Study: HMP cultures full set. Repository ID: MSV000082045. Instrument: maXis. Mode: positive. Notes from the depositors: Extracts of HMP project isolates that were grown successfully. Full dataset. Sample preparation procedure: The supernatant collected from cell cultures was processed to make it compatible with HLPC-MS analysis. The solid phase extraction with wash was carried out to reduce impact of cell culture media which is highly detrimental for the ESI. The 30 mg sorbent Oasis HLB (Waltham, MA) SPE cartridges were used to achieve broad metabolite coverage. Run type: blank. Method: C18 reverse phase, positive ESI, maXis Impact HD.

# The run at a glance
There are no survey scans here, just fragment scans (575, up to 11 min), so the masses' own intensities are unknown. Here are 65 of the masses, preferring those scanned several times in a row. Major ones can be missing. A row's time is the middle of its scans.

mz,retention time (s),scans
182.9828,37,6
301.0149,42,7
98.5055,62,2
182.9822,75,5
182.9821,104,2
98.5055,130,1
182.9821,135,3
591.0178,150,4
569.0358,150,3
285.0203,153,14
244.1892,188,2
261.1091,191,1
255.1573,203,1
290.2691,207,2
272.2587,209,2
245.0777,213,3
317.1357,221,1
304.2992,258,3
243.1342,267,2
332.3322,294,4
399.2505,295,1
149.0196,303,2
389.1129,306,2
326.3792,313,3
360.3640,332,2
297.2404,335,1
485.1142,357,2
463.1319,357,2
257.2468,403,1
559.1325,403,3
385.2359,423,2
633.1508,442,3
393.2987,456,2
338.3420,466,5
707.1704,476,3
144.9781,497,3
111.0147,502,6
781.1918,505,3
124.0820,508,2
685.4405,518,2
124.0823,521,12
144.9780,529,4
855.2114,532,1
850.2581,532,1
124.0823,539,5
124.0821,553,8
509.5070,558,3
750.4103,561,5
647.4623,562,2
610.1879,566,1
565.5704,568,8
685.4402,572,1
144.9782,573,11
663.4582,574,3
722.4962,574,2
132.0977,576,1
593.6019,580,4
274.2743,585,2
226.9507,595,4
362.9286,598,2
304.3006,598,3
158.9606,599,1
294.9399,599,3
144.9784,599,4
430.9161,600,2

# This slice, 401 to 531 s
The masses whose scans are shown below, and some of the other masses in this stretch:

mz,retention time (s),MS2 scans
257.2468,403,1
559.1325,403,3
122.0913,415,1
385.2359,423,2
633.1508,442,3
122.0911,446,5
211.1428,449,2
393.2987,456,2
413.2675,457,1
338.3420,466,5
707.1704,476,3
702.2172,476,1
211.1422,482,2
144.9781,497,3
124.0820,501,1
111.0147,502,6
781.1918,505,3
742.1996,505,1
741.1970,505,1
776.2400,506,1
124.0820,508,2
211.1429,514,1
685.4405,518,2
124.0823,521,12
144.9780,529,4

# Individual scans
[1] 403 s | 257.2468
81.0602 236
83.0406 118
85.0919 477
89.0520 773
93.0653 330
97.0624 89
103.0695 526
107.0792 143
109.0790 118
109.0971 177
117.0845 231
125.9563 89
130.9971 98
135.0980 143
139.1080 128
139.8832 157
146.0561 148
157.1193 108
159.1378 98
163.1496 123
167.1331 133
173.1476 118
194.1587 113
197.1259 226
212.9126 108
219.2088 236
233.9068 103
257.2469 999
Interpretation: Tentative composition C16H33O2+. Much of the strong signal is not assigned to this ion.

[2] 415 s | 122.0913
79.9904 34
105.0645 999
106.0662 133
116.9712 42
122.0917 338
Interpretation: Tentative composition C3H12N3O2+. A better scan would help confirm this.
Peak assignments: 105.0645 = C3H9N2O2+ loss of NH3 | 122.0917 = C3H12N3O2+ (precursor)

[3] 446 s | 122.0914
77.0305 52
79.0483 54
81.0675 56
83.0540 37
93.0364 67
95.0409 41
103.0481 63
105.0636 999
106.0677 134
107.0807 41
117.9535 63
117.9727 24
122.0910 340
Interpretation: Tentative composition C3H12N3O2+. A better scan would help confirm this.

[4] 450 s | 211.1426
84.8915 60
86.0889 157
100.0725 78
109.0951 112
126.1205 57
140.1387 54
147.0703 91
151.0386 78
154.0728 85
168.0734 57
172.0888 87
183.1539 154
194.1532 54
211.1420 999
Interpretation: Tentative composition C11H19N2O2+. A better scan would help confirm this.

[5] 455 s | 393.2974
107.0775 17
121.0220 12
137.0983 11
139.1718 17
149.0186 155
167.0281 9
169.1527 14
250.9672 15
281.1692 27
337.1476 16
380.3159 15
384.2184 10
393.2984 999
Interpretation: Tentative composition C22H42NaO4+. A better scan would help confirm this.

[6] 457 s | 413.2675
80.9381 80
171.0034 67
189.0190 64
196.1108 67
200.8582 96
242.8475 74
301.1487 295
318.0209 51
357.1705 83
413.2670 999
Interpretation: Tentative composition C24H38NaO4+.

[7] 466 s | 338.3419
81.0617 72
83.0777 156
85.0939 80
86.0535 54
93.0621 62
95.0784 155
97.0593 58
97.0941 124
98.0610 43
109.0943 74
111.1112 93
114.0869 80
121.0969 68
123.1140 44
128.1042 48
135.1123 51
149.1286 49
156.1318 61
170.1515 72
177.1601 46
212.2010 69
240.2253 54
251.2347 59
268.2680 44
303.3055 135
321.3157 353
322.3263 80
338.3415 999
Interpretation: Tentatively the lipid FA 22:1 amide (C22H43NO, [M+H]+).

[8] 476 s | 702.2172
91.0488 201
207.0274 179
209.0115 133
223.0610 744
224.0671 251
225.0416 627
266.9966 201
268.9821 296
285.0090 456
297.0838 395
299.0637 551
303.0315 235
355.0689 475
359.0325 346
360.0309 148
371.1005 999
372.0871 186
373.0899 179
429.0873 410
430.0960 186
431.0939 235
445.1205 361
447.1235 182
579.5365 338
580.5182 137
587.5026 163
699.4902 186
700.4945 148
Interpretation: Likely siloxane background ion. A better scan would help confirm this.

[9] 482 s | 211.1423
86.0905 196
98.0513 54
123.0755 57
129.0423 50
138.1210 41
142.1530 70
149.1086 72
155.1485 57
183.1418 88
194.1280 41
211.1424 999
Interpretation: The ion is C11H19N2O2+. A better scan would help confirm this.

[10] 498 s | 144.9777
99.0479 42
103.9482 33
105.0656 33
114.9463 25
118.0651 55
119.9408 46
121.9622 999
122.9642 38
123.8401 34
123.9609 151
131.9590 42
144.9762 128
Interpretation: Likely inorganic or metal-containing ion.

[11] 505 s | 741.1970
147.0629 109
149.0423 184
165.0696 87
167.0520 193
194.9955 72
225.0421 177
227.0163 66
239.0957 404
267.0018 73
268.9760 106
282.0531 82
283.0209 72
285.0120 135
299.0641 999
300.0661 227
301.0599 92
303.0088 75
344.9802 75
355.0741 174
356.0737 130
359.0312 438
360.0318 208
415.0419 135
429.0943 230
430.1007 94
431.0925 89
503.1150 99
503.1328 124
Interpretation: Likely siloxane background ion.

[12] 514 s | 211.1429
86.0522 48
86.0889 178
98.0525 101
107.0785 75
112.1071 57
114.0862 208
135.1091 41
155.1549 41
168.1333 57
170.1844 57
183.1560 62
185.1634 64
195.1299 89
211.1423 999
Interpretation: Tentative composition C11H19N2O2+. A better scan would help confirm this.

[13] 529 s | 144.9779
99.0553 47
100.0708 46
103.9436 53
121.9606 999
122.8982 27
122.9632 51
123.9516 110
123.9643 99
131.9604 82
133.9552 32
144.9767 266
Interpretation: Likely inorganic or metal-containing ion.

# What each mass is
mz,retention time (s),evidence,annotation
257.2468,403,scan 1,tentatively C16H33O2+ (the spectrum may be mixed)
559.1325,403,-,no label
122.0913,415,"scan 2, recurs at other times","tentatively C3H12N3O2+ (perhaps background, or a peak's tail)"
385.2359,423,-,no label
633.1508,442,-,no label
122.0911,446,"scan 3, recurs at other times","tentatively C3H12N3O2+ (perhaps background, or a peak's tail)"
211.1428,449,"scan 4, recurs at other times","tentatively C11H19N2O2+ (perhaps background, or a peak's tail)"
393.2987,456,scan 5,tentatively C22H42NaO4+
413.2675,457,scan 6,tentatively C24H38NaO4+
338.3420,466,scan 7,"tentatively FA 22:1 amide, C22H43NO [M+H]+, usually a lab contaminant"
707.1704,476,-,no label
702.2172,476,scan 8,probably a siloxane background ion
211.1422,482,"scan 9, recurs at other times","probably C11H19N2O2+ (perhaps background, or a peak's tail)"
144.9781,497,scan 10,probably an inorganic or metal-containing ion
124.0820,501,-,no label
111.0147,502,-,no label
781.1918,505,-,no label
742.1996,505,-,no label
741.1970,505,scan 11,probably a siloxane background ion
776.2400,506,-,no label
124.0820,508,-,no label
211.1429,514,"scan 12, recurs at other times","tentatively C11H19N2O2+ (perhaps background, or a peak's tail)"
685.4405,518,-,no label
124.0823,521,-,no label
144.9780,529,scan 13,probably an inorganic or metal-containing ion